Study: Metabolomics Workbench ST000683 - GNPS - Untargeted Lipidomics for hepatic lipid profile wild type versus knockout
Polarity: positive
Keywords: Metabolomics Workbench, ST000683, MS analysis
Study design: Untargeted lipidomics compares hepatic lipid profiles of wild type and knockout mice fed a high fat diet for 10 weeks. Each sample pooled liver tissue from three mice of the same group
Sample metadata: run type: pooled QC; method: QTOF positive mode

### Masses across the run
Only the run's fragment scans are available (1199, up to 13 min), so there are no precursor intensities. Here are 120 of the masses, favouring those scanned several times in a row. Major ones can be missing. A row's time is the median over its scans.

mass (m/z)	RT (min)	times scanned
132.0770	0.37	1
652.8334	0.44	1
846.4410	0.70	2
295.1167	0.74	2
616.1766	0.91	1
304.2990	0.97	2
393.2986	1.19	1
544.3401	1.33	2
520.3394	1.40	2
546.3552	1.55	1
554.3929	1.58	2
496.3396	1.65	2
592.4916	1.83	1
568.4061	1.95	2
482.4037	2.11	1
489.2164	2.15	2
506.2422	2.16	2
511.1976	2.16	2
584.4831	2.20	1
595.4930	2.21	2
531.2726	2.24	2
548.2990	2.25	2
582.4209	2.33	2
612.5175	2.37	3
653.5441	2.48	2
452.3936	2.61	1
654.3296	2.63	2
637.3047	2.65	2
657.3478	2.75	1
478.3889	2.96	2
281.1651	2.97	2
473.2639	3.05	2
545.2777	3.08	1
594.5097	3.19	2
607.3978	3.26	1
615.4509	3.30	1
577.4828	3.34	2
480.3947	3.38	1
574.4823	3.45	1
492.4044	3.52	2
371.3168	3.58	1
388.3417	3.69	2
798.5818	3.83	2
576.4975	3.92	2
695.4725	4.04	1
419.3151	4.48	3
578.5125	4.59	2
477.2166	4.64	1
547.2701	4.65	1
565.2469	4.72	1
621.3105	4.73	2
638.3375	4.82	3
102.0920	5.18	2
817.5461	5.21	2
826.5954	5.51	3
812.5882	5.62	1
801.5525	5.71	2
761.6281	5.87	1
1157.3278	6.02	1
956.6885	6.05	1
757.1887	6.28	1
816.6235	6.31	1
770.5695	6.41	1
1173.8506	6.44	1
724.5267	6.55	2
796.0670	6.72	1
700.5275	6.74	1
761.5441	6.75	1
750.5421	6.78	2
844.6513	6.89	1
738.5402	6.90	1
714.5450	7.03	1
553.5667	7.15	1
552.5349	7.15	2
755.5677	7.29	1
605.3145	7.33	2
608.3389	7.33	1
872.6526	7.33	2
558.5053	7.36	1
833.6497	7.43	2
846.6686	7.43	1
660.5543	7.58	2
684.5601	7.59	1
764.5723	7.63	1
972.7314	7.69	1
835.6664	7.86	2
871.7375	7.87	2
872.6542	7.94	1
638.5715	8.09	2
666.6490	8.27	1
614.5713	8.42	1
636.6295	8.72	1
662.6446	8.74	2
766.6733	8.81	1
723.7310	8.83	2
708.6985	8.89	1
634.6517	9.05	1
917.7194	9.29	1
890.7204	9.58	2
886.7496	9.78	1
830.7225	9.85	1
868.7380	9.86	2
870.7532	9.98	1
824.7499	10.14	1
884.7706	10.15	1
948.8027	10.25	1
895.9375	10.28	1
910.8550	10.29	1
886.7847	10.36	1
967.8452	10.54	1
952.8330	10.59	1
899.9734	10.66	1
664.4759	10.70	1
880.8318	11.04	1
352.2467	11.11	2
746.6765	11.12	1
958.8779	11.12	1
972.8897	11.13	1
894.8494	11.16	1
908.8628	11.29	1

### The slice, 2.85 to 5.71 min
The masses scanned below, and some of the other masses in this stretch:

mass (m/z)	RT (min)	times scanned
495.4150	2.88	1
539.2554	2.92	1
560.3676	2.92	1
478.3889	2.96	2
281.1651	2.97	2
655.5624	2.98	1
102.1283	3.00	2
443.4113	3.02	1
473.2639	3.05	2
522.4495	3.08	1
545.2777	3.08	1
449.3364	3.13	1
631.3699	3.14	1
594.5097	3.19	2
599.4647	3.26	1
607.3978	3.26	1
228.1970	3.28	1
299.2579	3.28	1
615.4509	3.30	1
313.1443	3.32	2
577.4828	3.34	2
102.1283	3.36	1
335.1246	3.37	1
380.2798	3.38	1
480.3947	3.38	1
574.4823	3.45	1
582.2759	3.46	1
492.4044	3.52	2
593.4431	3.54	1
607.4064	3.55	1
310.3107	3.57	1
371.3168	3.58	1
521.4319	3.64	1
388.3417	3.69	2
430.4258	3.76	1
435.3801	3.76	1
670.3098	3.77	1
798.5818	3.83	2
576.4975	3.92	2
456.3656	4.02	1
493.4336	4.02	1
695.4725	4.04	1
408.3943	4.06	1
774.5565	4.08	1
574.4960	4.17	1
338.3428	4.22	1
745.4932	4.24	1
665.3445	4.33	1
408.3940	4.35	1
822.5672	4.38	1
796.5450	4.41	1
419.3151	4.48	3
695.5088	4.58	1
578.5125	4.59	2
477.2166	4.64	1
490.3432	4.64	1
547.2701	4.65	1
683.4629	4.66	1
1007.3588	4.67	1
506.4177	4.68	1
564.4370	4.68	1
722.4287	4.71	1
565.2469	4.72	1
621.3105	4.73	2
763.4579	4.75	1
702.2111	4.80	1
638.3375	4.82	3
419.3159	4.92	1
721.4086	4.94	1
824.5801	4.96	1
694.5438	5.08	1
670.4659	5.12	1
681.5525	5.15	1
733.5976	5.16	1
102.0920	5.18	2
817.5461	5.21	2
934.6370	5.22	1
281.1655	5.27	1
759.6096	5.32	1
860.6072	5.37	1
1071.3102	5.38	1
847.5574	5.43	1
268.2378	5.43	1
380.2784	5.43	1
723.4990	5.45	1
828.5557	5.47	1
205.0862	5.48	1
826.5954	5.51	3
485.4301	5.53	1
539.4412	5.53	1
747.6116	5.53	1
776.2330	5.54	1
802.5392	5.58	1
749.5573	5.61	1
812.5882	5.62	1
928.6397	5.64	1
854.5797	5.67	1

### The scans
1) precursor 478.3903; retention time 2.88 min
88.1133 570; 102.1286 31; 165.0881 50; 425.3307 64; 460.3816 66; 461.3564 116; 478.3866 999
The ion is C29H52NO4+. A better scan would help confirm this.

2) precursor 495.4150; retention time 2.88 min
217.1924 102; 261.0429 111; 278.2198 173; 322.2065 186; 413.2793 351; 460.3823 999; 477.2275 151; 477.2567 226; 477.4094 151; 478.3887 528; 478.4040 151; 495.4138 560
Tentative composition C29H55N2O4+.

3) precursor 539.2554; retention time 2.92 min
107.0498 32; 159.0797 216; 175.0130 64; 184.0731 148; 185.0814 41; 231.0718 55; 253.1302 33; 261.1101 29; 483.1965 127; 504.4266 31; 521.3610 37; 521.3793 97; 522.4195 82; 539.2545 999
By mass alone: 107.0498 C7H7O+. No confident formula. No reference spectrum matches.

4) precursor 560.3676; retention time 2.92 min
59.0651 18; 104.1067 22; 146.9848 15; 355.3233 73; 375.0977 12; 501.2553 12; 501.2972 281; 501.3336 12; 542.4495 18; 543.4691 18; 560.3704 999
Tentative composition C27H56NNaO7P+.
Peak assignments: 104.1067: C5H14NO+; 146.9848: C4H4O4P+; 355.3233: C25H41N+•; 501.2972: C24H47NaO7P+ (C3H9N lost); 560.3704: precursor

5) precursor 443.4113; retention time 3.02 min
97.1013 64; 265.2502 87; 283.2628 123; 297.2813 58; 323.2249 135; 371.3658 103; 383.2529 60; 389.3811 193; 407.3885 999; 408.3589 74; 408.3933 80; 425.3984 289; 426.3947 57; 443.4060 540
Losses from the precursor: 3 H2O to 389.3811. Tentative formulas, best first: C27H55O4+ 0.72. Top candidate: [M+H]+ of C27H54O4. Assuming C27H55O4+: assigned product ions: 425.3984 C27H53O3+, 407.3885 C27H51O2+, 371.3658 C27H47+, 283.2628 C18H35O2+, 97.1013 C7H13+. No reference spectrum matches.

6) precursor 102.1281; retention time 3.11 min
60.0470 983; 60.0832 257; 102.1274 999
Tentative composition C6H16N+.

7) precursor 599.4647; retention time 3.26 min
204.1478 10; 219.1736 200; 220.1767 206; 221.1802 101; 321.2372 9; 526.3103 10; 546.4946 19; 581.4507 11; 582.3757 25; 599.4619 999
Tentative composition C36H64NaO5+. This ion alone may not settle the call.

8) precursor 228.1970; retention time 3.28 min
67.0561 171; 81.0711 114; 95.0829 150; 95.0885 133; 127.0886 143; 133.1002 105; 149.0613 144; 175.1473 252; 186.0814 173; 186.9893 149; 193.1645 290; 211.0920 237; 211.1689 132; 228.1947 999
The ion is C13H26NO2+. A better scan would help confirm this.

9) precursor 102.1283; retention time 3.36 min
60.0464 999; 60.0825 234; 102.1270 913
Tentative composition C6H16N+.

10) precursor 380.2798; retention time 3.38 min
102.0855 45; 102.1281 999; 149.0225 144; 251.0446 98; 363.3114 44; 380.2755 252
Tentative formulas, best first: C22H38NO4+ 0.84. Top candidate: [M+H]+ of C22H37NO4. Assuming C22H38NO4+: fragment formulas: 149.0225 C8H5O3+, 102.1281 C6H16N+. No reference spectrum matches.

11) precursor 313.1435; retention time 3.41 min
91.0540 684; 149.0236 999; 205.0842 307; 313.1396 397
Tentative composition C19H21O4+. This ion alone may not settle the call.
Peak assignments: 91.0540: C7H7+; 149.0236: C8H5O3+ (C11H16O lost); 313.1396: precursor

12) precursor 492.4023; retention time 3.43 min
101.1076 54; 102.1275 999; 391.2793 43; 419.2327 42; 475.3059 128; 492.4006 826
By mass alone: 102.1275 C6H16N+, 101.1076 C5H13N2+. No confident formula. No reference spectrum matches.

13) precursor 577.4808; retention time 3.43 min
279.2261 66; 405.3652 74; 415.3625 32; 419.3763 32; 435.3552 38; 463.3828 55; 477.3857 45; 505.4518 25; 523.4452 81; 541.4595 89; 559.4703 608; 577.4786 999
Tentative composition C36H65O5+. A better scan would help confirm this.
Peak assignments: 541.4595: C36H61O3+ (2 H2O lost); 559.4703: C36H63O4+ (H2O lost); 577.4786: precursor
Structure candidates for C36H64O5 [M+H]+, most likely first: CC1CC(C)(C)C2CCC3(C)C(CCC4C5(C)CCC(C(C)C(O)CC(O)C(O)C(O)CO)C5CCC43C)C2(C)C1: 11%; CCCCCCCCCCCC1CCC(C2CCC(CC(O)CCCCCCCCCCC3=CC(C)OC3=O)O2)O1: 8%; COCC(O)CC1CCCC(C2CCC(C)C3C(O)C4C(C)C5(C)C(O)C(C(C)O)C(C)CC5(C)CC4(C)CC23)C1: 6%; CCOC(O)CC1CCC(C2CCC(C)C3C(O)C4C(C)C5(C)C(O)C(C(C)O)C(C)CC5(C)CC4(C)CC23)CC1: 4%; something else: 71%

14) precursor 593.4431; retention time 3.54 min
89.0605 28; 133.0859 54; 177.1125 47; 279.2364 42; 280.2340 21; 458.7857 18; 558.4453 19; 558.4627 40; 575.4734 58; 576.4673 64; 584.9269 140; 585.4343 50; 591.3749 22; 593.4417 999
By mass alone: 133.0859 C6H13O3+, 89.0605 C4H9O2+. No confident formula. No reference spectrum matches.

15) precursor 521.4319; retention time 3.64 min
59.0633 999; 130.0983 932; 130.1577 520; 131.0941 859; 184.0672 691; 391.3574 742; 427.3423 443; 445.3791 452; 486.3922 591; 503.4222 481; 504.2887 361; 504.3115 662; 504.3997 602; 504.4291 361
Tentative composition C31H57N2O4+.

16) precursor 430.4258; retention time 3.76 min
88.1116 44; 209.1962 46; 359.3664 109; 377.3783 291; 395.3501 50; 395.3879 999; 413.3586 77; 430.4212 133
Losses from the precursor: H2O + NH3 to 395.3879. Tentative formulas, best first: C26H56NO3+ 0.60. Top candidate: [M+H]+ of C26H55NO3. Assuming C26H56NO3+: peaks explained: 395.3879 C26H51O2+, 377.3783 C26H49O+, 359.3664 C26H47+, 88.1116 C5H14N+. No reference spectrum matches.

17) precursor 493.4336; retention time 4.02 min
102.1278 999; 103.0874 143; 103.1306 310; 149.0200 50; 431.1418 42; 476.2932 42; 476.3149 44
By mass alone: 103.0874 C4H11N2O+, 102.1278 C6H16N+. No confident formula. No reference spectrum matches.

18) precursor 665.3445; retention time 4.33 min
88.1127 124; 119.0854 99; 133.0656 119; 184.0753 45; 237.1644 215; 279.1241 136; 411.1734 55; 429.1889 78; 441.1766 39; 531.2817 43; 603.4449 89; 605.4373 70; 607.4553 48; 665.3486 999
By mass alone: 119.0854 C9H11+, 88.1127 C5H14N+. No confident formula. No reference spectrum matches.

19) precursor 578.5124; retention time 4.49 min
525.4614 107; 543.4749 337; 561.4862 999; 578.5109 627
C36H68NO4+; most likely C36H64O4 as [M+NH4]+. No structure assigned. Likely class: Fatty Acyls.
Peak assignments: 543.4749: C36H63O3+ (H2O + NH3 lost); 561.4862: C36H65O4+ (NH3 lost); 578.5109: precursor

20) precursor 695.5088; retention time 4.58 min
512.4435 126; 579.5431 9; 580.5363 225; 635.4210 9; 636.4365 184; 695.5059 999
The ion is C37H73N2NaO6P+. Likely class: Sphingolipids.
Peak assignments: 636.4365: C34H64NNaO6P+ (C3H9N lost); 695.5059: precursor

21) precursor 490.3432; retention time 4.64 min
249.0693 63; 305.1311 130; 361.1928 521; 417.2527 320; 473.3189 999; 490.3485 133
Tentative composition C29H49NO3P+.
Peak assignments: 305.1311: C17H22O3P+ (C12H27N lost); 361.1928: C21H30O3P+ (C8H19N lost); 473.3189: C29H46O3P+ (NH3 lost); 490.3485: precursor

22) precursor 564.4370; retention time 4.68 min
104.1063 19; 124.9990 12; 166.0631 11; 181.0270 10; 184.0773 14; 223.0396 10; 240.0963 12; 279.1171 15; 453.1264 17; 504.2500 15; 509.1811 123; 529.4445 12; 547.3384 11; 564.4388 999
Tentative composition C30H63NO6P+.

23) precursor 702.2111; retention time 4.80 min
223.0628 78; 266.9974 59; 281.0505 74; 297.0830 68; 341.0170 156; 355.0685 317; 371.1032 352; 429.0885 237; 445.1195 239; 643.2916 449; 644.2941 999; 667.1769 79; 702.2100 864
Likely siloxane background ion. A better scan would help confirm this.

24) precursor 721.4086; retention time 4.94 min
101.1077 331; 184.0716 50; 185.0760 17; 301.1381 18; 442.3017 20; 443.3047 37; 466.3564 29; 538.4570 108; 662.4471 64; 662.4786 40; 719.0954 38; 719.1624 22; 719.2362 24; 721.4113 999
By mass alone: 101.1077 C5H13N2+. No confident formula. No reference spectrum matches.

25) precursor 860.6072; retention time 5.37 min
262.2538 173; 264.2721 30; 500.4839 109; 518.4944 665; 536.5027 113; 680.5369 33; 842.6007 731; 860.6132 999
Tentatively the lipid Hex2Cer 34:2;O2 (C46H85NO13, [M+H]+).
Peak assignments: 262.2538: C18H32N+; 500.4839: C34H62NO+; 518.4944: C34H64NO2+; 536.5027: C34H66NO3+; 842.6007: C46H84NO12+ (H2O lost); 860.6132: precursor

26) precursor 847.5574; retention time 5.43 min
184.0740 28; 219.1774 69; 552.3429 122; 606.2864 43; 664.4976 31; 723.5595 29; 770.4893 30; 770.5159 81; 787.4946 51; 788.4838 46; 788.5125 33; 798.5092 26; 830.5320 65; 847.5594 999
Losses from the precursor: NH3 to 830.5320, C3H9N to 788.4838. No confident formula. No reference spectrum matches.

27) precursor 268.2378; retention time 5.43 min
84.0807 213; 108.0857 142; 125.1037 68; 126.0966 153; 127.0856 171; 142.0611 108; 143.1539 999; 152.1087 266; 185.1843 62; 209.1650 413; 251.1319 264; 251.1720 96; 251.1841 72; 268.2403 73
Losses from the precursor: C3H9N to 209.1650. By mass alone: 143.1539 C8H19N2+, 84.0807 C5H10N+. Tentative formulas, best first: C15H30N3O+ 0.14. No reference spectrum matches.

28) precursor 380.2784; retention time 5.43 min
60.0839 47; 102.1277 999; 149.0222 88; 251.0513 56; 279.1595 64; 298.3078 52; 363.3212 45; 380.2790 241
By mass alone: 102.1277 C6H16N+. Tentative formulas, best first: C22H38NO4+ 0.18. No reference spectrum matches.

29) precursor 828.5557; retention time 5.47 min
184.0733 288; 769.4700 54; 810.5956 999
Tentative composition C48H79NO8P+.

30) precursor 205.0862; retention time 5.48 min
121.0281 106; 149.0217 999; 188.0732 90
Tentative composition C12H13O3+. A better scan would help confirm this. Some main peaks are unassigned, so the spectrum may be mixed.

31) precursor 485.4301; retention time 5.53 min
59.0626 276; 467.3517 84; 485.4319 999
Tentative composition C28H57N2O4+. This ion alone may not settle the call.

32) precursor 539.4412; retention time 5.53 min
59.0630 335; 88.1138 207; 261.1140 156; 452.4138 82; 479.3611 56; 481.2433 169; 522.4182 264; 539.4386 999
Tentative composition C31H59N2O5+. This ion alone may not settle the call.

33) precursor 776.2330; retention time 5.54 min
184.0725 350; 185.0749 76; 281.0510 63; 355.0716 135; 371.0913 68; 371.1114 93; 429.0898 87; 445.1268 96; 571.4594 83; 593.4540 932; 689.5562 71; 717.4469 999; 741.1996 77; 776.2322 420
Likely siloxane background ion. A better scan would help confirm this.

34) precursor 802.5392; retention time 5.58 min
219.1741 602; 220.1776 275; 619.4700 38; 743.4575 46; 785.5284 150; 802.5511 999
C44H78NNaO8P+; most likely C44H78NO8P as [M+Na]+. No structure assigned. Likely class: Glycerophospholipids.
Peak assignments: 219.1741: C15H23O+; 785.5284: C44H77NNaO7P+•

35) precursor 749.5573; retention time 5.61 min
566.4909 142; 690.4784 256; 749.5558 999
The ion is C41H79N2NaO6P+.

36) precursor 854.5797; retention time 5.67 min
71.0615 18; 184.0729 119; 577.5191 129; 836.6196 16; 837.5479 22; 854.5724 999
Tentative composition C43H85NO13P+.
Peak assignments: 184.0729: C5H15NO4P+; 577.5191: C37H69O4+; 837.5479: C43H82O13P+ (NH3 lost); 854.5724: precursor

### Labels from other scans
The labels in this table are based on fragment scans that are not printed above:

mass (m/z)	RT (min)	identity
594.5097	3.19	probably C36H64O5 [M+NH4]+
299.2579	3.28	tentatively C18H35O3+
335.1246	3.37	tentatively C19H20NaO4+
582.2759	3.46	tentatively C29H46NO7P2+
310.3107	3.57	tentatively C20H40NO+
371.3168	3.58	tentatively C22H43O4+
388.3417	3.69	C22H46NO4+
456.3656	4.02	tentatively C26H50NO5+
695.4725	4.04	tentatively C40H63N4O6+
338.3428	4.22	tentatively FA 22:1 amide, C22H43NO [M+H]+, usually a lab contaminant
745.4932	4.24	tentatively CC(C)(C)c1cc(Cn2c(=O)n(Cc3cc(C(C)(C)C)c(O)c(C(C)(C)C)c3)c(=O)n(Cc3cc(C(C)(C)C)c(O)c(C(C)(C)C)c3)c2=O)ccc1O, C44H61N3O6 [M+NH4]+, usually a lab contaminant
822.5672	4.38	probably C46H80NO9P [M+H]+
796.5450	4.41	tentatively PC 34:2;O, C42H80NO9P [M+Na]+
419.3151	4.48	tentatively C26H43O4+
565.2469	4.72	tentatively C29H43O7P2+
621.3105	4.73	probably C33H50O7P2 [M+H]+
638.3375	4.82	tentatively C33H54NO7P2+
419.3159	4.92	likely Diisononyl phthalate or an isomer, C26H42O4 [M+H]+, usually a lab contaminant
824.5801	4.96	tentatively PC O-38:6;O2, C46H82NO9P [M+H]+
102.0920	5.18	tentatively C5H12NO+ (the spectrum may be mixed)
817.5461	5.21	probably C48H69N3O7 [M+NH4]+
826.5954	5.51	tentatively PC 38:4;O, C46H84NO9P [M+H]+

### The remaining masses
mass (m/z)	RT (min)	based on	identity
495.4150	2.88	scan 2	tentatively C29H55N2O4+
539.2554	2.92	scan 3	unlabelled
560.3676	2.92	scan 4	tentatively C27H56NNaO7P+
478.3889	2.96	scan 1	probably C29H52NO4+
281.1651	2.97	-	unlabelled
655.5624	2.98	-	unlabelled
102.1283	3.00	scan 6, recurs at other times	tentatively C6H16N+ (perhaps background, or a peak's tail)
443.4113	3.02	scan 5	unlabelled
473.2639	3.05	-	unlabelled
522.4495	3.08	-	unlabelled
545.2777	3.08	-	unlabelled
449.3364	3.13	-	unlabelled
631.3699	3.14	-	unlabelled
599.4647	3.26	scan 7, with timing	probably [M+Na]+ of the molecule that gives 594.5097 (C36H64O5)
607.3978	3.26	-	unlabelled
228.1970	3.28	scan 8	probably C13H26NO2+
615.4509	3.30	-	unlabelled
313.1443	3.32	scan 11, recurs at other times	tentatively C19H21O4+ (perhaps background, or a peak's tail)
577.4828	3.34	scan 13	tentatively C36H65O5+
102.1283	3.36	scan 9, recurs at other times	tentatively C6H16N+ (perhaps background, or a peak's tail)
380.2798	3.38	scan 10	unlabelled
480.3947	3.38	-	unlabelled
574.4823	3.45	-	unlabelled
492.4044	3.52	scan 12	unlabelled
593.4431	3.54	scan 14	unlabelled
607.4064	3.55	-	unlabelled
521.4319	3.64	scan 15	tentatively C31H57N2O4+
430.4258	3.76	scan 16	unlabelled
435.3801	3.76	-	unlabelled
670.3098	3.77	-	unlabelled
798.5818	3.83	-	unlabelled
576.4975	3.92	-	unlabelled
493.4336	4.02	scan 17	unlabelled
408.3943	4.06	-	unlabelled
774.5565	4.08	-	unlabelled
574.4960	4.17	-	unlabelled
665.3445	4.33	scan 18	unlabelled
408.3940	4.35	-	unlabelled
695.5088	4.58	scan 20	C37H73N2NaO6P+
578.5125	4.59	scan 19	probably C36H64O4 [M+NH4]+
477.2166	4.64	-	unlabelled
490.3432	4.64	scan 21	tentatively C29H49NO3P+
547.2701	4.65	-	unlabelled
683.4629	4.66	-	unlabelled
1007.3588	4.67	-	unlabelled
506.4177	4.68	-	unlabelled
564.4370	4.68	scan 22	tentatively C30H63NO6P+
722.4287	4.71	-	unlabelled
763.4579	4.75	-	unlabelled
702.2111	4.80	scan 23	probably a siloxane background ion
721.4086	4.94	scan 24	unlabelled
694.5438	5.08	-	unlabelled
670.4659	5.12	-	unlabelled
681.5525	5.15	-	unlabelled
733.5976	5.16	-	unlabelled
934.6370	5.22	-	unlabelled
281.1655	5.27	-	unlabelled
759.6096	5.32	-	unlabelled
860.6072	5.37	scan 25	tentatively Hex2Cer 34:2;O2, C46H85NO13 [M+H]+
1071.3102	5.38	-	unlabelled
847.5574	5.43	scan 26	unlabelled
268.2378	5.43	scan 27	unlabelled
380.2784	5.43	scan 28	unlabelled
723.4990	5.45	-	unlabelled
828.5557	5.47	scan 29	tentatively C48H79NO8P+
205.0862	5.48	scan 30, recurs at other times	tentatively C12H13O3+ (the spectrum may be mixed) (perhaps background, or a peak's tail)
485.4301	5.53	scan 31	tentatively C28H57N2O4+
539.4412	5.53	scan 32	tentatively C31H59N2O5+
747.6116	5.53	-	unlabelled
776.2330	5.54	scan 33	probably a siloxane background ion
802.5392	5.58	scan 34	probably C44H78NO8P [M+Na]+
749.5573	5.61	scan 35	probably C41H79N2NaO6P+
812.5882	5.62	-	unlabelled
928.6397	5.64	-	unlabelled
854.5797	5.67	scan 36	tentatively C43H85NO13P+

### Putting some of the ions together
- At 3.19 min, 2 masses probably come from one molecule, C36H64O5: 594.5097 [M+NH4]+ and 599.4647 [M+Na]+.